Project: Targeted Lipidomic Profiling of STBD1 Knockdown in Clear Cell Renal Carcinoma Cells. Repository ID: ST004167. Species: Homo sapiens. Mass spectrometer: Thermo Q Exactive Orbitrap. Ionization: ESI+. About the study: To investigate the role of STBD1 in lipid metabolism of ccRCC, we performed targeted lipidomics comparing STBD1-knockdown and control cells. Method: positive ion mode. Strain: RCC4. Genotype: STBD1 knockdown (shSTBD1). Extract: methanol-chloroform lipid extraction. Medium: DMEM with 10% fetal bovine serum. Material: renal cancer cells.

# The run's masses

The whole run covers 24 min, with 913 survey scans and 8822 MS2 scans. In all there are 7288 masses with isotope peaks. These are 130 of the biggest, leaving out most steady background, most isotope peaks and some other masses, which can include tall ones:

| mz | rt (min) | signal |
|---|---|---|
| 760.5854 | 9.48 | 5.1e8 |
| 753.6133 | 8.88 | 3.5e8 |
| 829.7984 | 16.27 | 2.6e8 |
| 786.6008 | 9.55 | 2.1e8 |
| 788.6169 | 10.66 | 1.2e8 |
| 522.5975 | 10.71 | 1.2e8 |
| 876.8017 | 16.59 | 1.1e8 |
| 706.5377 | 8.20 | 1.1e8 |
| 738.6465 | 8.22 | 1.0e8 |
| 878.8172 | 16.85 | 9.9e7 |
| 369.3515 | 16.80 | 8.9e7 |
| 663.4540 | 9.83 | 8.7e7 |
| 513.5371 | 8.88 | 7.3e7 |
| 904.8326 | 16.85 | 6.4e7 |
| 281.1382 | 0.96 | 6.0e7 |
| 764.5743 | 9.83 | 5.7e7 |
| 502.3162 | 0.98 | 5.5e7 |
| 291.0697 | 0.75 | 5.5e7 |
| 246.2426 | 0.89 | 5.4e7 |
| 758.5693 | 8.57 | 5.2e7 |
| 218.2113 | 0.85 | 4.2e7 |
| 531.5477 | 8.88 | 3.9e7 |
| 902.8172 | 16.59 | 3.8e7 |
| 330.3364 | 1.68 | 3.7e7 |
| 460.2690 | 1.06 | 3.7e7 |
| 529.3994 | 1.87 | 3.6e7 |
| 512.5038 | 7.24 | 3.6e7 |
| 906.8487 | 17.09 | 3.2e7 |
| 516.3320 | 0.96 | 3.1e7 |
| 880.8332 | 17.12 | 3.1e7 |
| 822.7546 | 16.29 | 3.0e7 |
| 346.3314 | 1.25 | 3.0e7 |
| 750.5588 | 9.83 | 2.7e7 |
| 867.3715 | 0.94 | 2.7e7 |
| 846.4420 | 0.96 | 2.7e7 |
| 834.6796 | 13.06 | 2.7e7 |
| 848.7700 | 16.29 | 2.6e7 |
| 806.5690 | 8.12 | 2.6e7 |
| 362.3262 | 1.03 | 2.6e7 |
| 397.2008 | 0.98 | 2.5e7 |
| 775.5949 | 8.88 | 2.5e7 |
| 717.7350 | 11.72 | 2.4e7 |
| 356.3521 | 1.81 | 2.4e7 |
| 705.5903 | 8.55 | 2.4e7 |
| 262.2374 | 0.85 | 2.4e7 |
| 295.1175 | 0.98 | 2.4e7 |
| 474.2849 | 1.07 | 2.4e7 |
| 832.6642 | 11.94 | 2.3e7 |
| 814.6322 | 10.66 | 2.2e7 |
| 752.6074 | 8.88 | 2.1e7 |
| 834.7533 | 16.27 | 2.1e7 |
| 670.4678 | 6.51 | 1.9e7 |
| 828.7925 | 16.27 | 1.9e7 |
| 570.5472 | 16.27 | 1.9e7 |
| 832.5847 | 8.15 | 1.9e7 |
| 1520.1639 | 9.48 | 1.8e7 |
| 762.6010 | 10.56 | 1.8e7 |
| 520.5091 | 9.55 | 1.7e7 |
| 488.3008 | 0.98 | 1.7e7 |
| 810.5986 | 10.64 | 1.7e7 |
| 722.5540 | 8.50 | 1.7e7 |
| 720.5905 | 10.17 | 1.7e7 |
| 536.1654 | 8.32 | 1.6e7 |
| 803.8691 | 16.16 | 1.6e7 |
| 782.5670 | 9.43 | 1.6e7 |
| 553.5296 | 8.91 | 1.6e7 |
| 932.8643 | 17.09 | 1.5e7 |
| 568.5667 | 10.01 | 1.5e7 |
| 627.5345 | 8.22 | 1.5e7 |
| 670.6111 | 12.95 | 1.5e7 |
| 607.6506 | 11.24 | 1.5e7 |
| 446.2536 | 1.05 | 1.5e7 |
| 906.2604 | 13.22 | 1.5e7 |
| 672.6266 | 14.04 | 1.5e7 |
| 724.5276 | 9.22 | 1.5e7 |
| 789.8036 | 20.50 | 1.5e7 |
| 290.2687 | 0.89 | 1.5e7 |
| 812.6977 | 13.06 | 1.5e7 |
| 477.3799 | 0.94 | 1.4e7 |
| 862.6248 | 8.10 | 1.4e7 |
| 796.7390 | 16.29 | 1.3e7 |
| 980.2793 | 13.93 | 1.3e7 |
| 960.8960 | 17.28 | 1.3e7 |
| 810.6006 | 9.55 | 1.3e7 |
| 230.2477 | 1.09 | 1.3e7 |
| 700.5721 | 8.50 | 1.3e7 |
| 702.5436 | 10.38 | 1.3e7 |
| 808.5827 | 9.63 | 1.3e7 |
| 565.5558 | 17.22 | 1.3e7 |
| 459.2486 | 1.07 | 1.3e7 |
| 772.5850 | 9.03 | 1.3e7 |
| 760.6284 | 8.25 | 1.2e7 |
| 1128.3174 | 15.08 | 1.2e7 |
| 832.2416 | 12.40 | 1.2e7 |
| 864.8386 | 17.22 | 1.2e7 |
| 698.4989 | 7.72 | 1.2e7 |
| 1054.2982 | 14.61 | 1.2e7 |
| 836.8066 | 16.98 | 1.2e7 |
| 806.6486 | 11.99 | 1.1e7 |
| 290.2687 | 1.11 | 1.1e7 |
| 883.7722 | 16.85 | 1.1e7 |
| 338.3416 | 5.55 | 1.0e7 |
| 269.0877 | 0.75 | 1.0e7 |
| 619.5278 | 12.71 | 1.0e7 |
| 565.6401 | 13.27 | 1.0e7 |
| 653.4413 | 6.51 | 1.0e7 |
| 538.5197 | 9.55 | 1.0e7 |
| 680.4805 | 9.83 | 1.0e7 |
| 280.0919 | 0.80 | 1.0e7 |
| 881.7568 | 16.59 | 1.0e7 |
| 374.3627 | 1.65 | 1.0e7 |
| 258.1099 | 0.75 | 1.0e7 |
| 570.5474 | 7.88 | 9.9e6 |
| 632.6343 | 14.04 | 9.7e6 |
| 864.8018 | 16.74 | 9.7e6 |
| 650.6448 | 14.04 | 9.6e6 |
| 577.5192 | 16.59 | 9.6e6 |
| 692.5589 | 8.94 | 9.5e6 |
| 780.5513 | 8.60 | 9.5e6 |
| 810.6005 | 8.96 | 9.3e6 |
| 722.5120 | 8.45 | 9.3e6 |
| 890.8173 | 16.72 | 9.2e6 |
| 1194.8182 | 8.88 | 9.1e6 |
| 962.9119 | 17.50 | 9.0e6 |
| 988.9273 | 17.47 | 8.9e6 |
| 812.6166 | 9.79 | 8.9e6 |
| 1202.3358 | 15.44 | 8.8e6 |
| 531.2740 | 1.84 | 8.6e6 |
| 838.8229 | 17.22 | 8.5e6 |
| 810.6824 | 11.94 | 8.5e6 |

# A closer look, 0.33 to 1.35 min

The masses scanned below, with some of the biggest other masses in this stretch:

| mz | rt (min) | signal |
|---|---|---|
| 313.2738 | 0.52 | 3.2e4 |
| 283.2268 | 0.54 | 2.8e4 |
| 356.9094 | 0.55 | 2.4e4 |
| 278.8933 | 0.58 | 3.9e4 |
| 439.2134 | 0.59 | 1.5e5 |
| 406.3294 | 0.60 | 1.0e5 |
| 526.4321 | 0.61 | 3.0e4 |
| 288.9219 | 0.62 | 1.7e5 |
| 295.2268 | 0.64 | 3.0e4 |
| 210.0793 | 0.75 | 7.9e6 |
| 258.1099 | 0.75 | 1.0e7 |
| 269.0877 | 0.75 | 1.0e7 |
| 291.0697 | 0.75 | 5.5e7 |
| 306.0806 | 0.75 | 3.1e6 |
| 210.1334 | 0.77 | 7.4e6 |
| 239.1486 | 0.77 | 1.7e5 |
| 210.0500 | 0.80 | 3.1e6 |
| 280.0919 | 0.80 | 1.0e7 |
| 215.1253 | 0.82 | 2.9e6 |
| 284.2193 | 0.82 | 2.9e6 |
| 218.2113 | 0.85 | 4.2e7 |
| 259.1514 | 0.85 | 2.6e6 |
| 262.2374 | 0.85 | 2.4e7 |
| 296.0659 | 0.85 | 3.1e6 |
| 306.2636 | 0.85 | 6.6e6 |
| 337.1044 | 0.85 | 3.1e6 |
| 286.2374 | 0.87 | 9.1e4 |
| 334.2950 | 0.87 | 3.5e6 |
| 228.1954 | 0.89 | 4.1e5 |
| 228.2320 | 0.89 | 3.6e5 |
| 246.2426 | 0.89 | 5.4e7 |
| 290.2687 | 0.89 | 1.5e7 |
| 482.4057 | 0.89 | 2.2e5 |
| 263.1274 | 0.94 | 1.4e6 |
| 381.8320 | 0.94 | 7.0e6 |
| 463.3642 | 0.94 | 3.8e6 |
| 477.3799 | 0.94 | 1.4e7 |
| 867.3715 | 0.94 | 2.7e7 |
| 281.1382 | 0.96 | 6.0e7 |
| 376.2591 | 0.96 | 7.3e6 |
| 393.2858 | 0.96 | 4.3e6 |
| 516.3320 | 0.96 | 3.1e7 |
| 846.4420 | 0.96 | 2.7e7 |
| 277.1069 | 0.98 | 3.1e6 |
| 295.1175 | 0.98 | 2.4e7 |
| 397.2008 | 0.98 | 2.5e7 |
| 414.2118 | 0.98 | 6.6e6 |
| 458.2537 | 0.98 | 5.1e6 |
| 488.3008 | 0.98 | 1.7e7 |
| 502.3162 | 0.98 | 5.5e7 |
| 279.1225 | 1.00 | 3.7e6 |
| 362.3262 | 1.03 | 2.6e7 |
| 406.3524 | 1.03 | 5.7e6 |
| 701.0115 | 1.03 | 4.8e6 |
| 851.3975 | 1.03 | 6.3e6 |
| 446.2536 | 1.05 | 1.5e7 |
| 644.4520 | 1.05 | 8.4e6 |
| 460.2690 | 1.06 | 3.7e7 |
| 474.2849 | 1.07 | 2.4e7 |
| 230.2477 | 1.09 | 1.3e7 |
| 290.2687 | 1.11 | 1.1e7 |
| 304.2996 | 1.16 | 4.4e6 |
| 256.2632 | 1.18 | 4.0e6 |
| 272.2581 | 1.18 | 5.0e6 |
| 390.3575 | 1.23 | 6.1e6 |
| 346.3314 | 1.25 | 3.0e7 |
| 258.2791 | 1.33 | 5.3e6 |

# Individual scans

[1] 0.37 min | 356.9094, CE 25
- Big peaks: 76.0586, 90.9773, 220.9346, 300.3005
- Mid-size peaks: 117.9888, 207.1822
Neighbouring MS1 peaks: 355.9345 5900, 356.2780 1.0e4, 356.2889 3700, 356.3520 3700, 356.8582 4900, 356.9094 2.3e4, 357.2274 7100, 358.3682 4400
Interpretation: Reads as inorganic or metal-containing ion. A better scan would help confirm this.

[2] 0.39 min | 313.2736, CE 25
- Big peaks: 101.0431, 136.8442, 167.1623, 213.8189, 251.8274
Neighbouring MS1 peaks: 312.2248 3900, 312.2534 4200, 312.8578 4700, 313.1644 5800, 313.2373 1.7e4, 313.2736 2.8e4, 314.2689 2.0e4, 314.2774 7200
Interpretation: Best ion formula, uncertain: C19H37O3+. A better scan would help confirm this. Much of the strong signal is not assigned to this ion. The spectrum may be mixed.

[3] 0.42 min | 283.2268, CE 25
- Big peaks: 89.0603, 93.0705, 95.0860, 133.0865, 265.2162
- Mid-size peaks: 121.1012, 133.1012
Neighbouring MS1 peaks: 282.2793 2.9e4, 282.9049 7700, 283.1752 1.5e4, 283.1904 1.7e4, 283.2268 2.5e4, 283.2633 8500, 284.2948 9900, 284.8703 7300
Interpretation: Best ion formula, uncertain: C17H31O3+. The spectrum may be mixed.
Fragment ions:
- 93.0705 = C7H9+
- 95.0860 = C7H11+
- 121.1012 = C9H13+
- 133.1012 = C10H13+

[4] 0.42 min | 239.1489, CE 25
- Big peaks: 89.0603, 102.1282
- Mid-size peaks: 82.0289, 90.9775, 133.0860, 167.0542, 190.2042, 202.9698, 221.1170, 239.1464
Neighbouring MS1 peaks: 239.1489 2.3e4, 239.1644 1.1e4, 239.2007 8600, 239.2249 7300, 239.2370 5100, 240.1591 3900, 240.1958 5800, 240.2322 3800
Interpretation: Tentatively pentaethylene glycol, OCCOCCOCCOCCOCCO (C10H22O6, [M+H]+). The spectrum may be mixed.

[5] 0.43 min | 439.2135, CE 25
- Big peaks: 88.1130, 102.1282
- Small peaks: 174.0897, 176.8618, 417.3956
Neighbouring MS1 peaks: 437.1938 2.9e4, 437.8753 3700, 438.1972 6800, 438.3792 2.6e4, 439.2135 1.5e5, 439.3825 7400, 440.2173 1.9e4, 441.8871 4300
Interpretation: By mass alone: 102.1282 C6H16N+, 88.1130 C5H14N+.

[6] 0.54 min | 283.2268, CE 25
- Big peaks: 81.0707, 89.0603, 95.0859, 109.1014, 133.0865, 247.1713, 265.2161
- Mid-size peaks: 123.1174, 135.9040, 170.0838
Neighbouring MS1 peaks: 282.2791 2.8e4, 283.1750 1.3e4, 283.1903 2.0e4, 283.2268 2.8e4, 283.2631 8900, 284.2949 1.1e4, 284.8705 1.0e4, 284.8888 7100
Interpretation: Best ion formula, uncertain: C17H31O3+. The spectrum may be mixed.
Fragment ions:
- 81.0707 = C6H9+
- 95.0859 = C7H11+
- 109.1014 = C8H13+
- 123.1174 = C9H15+

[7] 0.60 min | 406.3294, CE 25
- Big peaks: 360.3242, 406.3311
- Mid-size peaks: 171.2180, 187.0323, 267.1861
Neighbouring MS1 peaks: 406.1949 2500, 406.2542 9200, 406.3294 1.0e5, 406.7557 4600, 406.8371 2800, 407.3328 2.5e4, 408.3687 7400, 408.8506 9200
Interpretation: Composition C23H45NNaO3+; not identified further.
Fragment ions:
- 360.3242 = C22H43NNaO+ (loss of CH2O2)
- 406.3311 = C23H45NNaO3+ (precursor)
Chance of each structure for C23H45NO3 [M+Na]+:
- Serinolamide A, CCCCCCCCCCCCCC=CCCC(=O)N(C)C(CO)COC, p=0.13
- 11-(dodecanoylamino)undecanoic acid, CCCCCCCCCCCC(=O)NCCCCCCCCCCC(=O)O, p=0.04
- none of these, p=0.83

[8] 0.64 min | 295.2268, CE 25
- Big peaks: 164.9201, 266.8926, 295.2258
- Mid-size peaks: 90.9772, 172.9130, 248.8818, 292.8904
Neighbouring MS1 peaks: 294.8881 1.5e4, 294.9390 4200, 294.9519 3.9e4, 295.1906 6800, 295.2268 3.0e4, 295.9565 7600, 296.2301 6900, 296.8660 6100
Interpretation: Best ion formula, uncertain: C18H31O3+. A better scan would help confirm this. Much of the strong signal is not assigned to this ion. The spectrum may be mixed.

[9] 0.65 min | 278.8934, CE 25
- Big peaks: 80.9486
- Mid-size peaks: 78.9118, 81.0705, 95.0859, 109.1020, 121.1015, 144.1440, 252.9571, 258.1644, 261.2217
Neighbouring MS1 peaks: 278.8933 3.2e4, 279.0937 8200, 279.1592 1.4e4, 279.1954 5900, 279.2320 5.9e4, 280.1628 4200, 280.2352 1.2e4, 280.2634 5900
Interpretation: Reads as inorganic or metal-containing ion. A better scan would help confirm this. The spectrum may be mixed.

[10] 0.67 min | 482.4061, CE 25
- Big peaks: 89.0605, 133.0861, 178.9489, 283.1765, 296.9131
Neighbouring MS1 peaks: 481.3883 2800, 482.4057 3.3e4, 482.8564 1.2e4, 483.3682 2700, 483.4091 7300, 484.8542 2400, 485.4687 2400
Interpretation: C25H56NO7+; most likely C25H52O7 as [M+NH4]+. No structure assigned. Class: Organooxygen compounds. A better scan would help confirm this.
Fragment ions:
- 283.1765 = C12H27O7+
Chance of each structure for C25H52O7 [M+NH4]+:
- CCCCCCCCCCCCCOCCOCCOCCOCCOCCOCCO, p=0.23
- CCCCCCCCCCCC(C)OCCOCCOCCOCCOCCOCCO (in silico), p=0.05
- none of these, p=0.72

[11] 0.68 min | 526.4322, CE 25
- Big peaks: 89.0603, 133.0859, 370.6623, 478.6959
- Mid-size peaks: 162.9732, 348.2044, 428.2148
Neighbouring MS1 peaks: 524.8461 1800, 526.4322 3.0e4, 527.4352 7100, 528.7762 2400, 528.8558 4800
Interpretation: Best ion formula, uncertain: C27H60NO8+. A better scan would help confirm this.

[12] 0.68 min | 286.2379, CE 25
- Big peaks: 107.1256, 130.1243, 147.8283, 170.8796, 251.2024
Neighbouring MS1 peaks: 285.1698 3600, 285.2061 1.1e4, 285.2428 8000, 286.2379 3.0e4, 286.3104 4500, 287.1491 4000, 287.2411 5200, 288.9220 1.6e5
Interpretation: Composition C16H32NO3+; not identified further.

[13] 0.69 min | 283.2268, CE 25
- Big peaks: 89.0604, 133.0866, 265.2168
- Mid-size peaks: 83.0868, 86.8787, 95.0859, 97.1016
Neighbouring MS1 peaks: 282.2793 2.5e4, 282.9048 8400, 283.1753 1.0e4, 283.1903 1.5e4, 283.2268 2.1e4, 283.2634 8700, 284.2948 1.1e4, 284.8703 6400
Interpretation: C17H31O3+; most likely C17H30O3 as [M+H]+. No structure assigned. The spectrum may be mixed.
Fragment ions:
- 83.0868 = C6H11+
- 95.0859 = C7H11+
- 97.1016 = C7H13+
- 265.2168 = C17H29O2+ (loss of H2O)

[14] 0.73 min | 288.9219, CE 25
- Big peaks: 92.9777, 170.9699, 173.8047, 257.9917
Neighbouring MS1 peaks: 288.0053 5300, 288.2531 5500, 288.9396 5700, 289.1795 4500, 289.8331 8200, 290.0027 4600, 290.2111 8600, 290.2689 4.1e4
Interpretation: Reads as inorganic or metal-containing ion.

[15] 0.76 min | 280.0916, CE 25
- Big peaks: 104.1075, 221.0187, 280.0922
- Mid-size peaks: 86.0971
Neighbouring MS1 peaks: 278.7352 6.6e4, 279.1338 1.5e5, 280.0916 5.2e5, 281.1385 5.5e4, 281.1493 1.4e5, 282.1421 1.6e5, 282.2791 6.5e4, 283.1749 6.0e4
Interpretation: Best structure, with high confidence: Glycero-3-phosphocholine, C[N+](C)(C)CCOP(=O)([O-])OCC(O)CO (C8H20NO6P, [M+Na]+). Class: Glycerophospholipids.
Fragment ions:
- 86.0971 = C5H12N+
- 104.1075 = C5H14NO+ choline
- 221.0187 = C5H11NaO6P+ (*CCOP(=O)([O-])OCC(O)CO)
- 280.0922 = C8H20NNaO6P+ (precursor)
Chance of each structure for C8H20NO6P [M+Na]+:
- Glycero-3-phosphocholine, C[N+](C)(C)CCOP(=O)([O-])OCC(O)CO, p=0.98
- none of these, p=0.02

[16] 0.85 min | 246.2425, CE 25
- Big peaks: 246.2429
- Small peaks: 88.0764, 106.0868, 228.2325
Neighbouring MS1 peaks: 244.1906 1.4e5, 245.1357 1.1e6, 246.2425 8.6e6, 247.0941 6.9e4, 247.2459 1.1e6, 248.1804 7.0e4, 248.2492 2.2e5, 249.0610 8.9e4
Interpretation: Composition C14H32NO2+; not identified further.
Fragment ions:
- 228.2325 = C14H30NO+ (loss of H2O)
- 246.2429 = C14H32NO2+ (precursor)

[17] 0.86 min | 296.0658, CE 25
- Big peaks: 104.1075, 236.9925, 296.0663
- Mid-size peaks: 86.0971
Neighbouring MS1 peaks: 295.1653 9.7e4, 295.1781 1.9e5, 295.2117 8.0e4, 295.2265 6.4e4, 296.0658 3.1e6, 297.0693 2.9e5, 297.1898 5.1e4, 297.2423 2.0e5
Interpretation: Best structure, with high confidence: Glycero-3-phosphocholine, C[N+](C)(C)CCOP(=O)([O-])OCC(O)CO (C8H20NO6P, [M+K]+). Class: Glycerophospholipids.
Fragment ions:
- 86.0971 = C5H12N+
- 104.1075 = C5H14NO+ choline
- 296.0663 = C8H20KNO6P+ (precursor)
Chance of each structure for C8H20NO6P [M+K]+:
- Glycero-3-phosphocholine, C[N+](C)(C)CCOP(=O)([O-])OCC(O)CO, p=0.95
- none of these, p=0.05

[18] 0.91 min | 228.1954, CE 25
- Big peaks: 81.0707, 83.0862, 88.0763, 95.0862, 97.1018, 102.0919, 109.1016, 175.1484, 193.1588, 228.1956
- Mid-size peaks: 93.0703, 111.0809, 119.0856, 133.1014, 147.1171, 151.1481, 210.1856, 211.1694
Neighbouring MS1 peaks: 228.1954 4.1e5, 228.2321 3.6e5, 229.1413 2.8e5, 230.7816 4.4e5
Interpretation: Composition C13H26NO2+; not identified further. Class: Fatty Acyls.
Fragment ions:
- 81.0707 = C6H9+
- 83.0862 = C6H11+
- 88.0763 = C4H10NO+
- 93.0703 = C7H9+
- 95.0862 = C7H11+
- 97.1018 = C7H13+
- 102.0919 = C5H12NO+
- 109.1016 = C8H13+
- 111.0809 = C7H11O+
- 119.0856 = C9H11+
- 133.1014 = C10H13+
- 147.1171 = C11H15+
- 151.1481 = C11H19+ (loss of C2H7NO2)
- 175.1484 = C13H19+ (loss of 2 H2O + NH3)
- 193.1588 = C13H21O+ (loss of H2O + NH3)
- 210.1856 = C13H24NO+ (loss of H2O)
- 211.1694 = C13H23O2+ (loss of NH3)
- 228.1956 = C13H26NO2+ (precursor)

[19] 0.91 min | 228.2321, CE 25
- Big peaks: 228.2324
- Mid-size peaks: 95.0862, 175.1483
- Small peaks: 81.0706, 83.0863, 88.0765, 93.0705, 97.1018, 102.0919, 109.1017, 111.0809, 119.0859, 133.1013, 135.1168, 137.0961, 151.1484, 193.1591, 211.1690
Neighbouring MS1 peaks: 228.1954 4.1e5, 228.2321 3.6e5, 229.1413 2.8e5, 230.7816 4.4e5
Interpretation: Comes out with scan 16, whose fragments include this mass, so it may be a piece formed before the scan. From this scan alone: C14H30NO+; most likely C14H29NO as [M+H]+. No structure assigned. The spectrum may be mixed.
Fragment ions:
- 81.0706 = C6H9+
- 83.0863 = C6H11+
- 88.0765 = C4H10NO+
- 93.0705 = C7H9+
- 95.0862 = C7H11+
- 97.1018 = C7H13+
- 102.0919 = C5H12NO+
- 109.1017 = C8H13+
- 111.0809 = C7H11O+
- 151.1484 = C11H19+
- 228.2324 = C14H30NO+ (precursor)
Chance of each structure for C14H29NO [M+H]+:
- 2-aminotetradec-3-en-1-ol, CCCCCCCCCCC=CC(N)CO, p=0.27
- none of these, p=0.73

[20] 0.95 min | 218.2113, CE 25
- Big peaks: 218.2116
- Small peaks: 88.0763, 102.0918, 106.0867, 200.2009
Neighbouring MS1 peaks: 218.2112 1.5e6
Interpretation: Composition C12H28NO2+; not identified further.
Fragment ions:
- 200.2009 = C12H26NO+ (loss of H2O)
- 218.2116 = C12H28NO2+ (precursor)

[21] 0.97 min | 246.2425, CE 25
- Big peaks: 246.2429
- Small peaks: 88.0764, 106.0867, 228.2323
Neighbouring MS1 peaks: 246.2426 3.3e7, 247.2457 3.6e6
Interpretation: Composition C14H32NO2+; not identified further.
Fragment ions:
- 228.2323 = C14H30NO+ (loss of H2O)
- 246.2429 = C14H32NO2+ (precursor)

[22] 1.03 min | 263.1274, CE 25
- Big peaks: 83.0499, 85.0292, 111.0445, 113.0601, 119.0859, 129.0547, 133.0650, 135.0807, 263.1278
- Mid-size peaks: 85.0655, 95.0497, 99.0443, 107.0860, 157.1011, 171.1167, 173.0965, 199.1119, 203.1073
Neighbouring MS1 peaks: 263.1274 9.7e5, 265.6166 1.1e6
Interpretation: Composition C15H19O4+; not identified further.
Fragment ions:
- 83.0499 = C5H7O+
- 85.0292 = C4H5O2+
- 85.0655 = C5H9O+
- 95.0497 = C6H7O+
- 99.0443 = C5H7O2+
- 107.0860 = C8H11+
- 111.0445 = C6H7O2+
- 113.0601 = C6H9O2+
- 119.0859 = C9H11+
- 129.0547 = C6H9O3+
- 133.0650 = C9H9O+
- 135.0807 = C9H11O+
- 157.1011 = C12H13+
- 171.1167 = C13H15+ (loss of C2H4O4)
- 173.0965 = C12H13O+ (loss of C3H6O3)
- 199.1119 = C14H15O+ (loss of CH2O2 + H2O)
- 203.1073 = C13H15O2+ (loss of C2H4O2)
- 263.1278 = C15H19O4+ (precursor)

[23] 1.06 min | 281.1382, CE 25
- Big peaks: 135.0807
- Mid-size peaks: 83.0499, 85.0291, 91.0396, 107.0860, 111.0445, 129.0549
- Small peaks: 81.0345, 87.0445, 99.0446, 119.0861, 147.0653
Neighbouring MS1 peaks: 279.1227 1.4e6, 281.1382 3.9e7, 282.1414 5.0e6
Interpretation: Composition C15H21O5+; not identified further.
Fragment ions:
- 81.0345 = C5H5O+
- 83.0499 = C5H7O+
- 85.0291 = C4H5O2+
- 91.0396 = C3H7O3+
- 107.0860 = C8H11+
- 111.0445 = C6H7O2+
- 119.0861 = C9H11+
- 129.0549 = C6H9O3+
- 135.0807 = C9H11O+
- 147.0653 = C6H11O4+
Chance of each structure for C15H22O6 [M+H-H2O]+:
- Cc1ccc(C2OC(CO)C(O)C(C(O)CO)O2)cc1C, p=0.09
- Cc1ccc(C2OCC(O)C(C(O)C(O)CO)O2)c(C)c1, p=0.05
- none of these, p=0.86

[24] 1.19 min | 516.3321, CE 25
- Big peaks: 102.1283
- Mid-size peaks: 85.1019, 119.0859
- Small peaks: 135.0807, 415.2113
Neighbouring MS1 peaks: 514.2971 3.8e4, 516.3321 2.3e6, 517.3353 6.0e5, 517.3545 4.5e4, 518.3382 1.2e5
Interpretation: Precursor ion composition C30H46NO6+; no structure assigned.
Fragment ions:
- 85.1019 = C6H13+
- 102.1283 = C6H16N+
- 119.0859 = C9H11+

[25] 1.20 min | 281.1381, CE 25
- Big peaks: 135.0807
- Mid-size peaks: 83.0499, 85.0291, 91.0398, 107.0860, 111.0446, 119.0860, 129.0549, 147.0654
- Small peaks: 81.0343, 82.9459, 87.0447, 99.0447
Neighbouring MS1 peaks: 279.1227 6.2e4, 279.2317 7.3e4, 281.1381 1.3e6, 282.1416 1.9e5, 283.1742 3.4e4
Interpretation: Composition C15H21O5+; not identified further.
Fragment ions:
- 83.0499 = C5H7O+
- 85.0291 = C4H5O2+
- 91.0398 = C3H7O3+
- 99.0447 = C5H7O2+
- 107.0860 = C8H11+
- 111.0446 = C6H7O2+
- 119.0860 = C9H11+
- 129.0549 = C6H9O3+
- 135.0807 = C9H11O+
- 147.0654 = C6H11O4+
Chance of each structure for C15H22O6 [M+H-H2O]+:
- Cc1ccc(C2OC(CO)C(O)C(C(O)CO)O2)cc1C, p=0.09
- Cc1ccc(C2OCC(O)C(C(O)C(O)CO)O2)c(C)c1, p=0.05
- none of these, p=0.86

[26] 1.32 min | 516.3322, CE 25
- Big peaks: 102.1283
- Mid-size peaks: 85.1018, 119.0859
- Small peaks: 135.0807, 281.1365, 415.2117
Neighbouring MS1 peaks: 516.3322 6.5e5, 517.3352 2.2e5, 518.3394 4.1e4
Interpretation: Precursor ion composition C30H46NO6+; no structure assigned.
Fragment ions:
- 85.1018 = C6H13+
- 102.1283 = C6H16N+
- 119.0859 = C9H11+

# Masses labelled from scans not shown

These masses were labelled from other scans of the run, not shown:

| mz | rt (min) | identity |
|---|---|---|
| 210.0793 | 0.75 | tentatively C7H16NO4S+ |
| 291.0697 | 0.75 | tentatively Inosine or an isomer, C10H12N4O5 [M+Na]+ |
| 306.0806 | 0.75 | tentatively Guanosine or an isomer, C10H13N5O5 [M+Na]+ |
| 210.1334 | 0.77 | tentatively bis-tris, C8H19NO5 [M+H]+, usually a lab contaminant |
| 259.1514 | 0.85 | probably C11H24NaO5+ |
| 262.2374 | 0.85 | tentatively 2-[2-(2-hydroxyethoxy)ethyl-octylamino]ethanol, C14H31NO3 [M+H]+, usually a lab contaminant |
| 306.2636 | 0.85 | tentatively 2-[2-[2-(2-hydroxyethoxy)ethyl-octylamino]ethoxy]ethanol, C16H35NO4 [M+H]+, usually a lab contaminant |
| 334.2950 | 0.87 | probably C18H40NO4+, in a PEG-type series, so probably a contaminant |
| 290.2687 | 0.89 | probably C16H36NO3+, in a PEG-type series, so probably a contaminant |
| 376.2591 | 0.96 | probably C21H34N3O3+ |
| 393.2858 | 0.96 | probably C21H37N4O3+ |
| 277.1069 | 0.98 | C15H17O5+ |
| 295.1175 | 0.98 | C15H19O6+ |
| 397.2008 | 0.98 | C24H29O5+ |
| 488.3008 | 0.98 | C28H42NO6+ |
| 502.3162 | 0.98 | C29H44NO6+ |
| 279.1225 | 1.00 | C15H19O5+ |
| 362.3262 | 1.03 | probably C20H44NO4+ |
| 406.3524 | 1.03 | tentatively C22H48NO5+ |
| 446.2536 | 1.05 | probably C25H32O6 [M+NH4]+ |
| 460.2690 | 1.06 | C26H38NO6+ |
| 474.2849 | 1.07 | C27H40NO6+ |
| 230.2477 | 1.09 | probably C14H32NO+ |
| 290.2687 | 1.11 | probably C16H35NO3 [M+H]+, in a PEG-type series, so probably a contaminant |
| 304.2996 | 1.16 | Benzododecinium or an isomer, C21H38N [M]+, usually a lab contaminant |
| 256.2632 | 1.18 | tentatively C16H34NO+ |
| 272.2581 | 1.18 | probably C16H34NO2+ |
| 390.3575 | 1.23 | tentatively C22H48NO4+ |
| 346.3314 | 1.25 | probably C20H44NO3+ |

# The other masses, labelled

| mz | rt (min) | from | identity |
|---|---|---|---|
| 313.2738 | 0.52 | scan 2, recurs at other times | tentatively C19H37O3+ (the spectrum may be mixed) (perhaps background, or a peak's tail) |
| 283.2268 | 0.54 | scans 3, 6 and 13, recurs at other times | probably C17H30O3 [M+H]+ (the spectrum may be mixed) (perhaps background, or a peak's tail) |
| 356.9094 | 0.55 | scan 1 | probably an inorganic or metal-containing ion |
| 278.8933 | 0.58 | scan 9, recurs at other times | probably an inorganic or metal-containing ion (perhaps background, or a peak's tail) |
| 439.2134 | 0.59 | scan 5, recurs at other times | unknown (perhaps background, or a peak's tail) |
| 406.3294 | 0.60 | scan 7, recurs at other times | C23H45NNaO3+ (perhaps background, or a peak's tail) |
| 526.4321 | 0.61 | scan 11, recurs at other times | tentatively C27H60NO8+ (perhaps background, or a peak's tail) |
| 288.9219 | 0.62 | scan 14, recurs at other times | probably an inorganic or metal-containing ion (perhaps background, or a peak's tail) |
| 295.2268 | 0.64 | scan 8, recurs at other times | tentatively C18H31O3+ (the spectrum may be mixed) (perhaps background, or a peak's tail) |
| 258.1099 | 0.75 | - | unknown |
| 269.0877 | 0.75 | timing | probably [M+H]+ of the molecule that gives 291.0697 (tentatively Inosine or an isomer) |
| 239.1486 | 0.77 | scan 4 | tentatively pentaethylene glycol, C10H22O6 [M+H]+ (the spectrum may be mixed), usually a lab contaminant |
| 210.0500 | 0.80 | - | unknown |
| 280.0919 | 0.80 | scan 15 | Glycero-3-phosphocholine, C8H20NO6P [M+Na]+ |
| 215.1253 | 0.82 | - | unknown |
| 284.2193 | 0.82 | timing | probably [M+Na]+ of the molecule that gives 262.2374 (C14H31NO3), usually a lab contaminant |
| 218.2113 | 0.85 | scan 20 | C12H28NO2+ |
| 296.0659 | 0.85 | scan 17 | Glycero-3-phosphocholine, C8H20NO6P [M+K]+ |
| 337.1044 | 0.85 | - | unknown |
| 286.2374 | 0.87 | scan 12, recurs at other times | probably C16H32NO3+ (perhaps background, or a peak's tail) |
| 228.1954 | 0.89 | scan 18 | C13H26NO2+ |
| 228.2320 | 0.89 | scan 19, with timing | C14H30NO+, probably an in-source fragment of the molecule that gives 246.2426 (C14H32NO2+), in a PEG-type series, so probably a contaminant |
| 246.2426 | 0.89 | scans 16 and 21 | C14H32NO2+, in a PEG-type series, so probably a contaminant |
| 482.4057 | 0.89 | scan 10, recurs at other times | probably C25H52O7 [M+NH4]+ (perhaps background, or a peak's tail) |
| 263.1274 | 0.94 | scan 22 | C15H19O4+ |
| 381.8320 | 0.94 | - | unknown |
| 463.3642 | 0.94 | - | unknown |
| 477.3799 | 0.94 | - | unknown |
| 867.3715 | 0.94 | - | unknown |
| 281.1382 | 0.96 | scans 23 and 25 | C15H21O5+ |
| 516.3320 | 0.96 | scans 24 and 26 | C30H46NO6+ |
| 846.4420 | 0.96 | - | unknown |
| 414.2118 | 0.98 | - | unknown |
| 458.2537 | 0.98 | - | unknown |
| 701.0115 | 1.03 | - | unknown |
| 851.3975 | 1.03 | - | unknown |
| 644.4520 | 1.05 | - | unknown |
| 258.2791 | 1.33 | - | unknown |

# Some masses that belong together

- At 0.75 min, 2 masses probably come from one molecule, tentatively Inosine or an isomer (C10H12N4O5): 291.0697 [M+Na]+ and 269.0877 [M+H]+.
- At 0.85 min, 2 masses probably come from one molecule, tentatively 2-[2-(2-hydroxyethoxy)ethyl-octylamino]ethanol (C14H31NO3), usually a lab contaminant: 262.2374 [M+H]+ and 284.2193 [M+Na]+.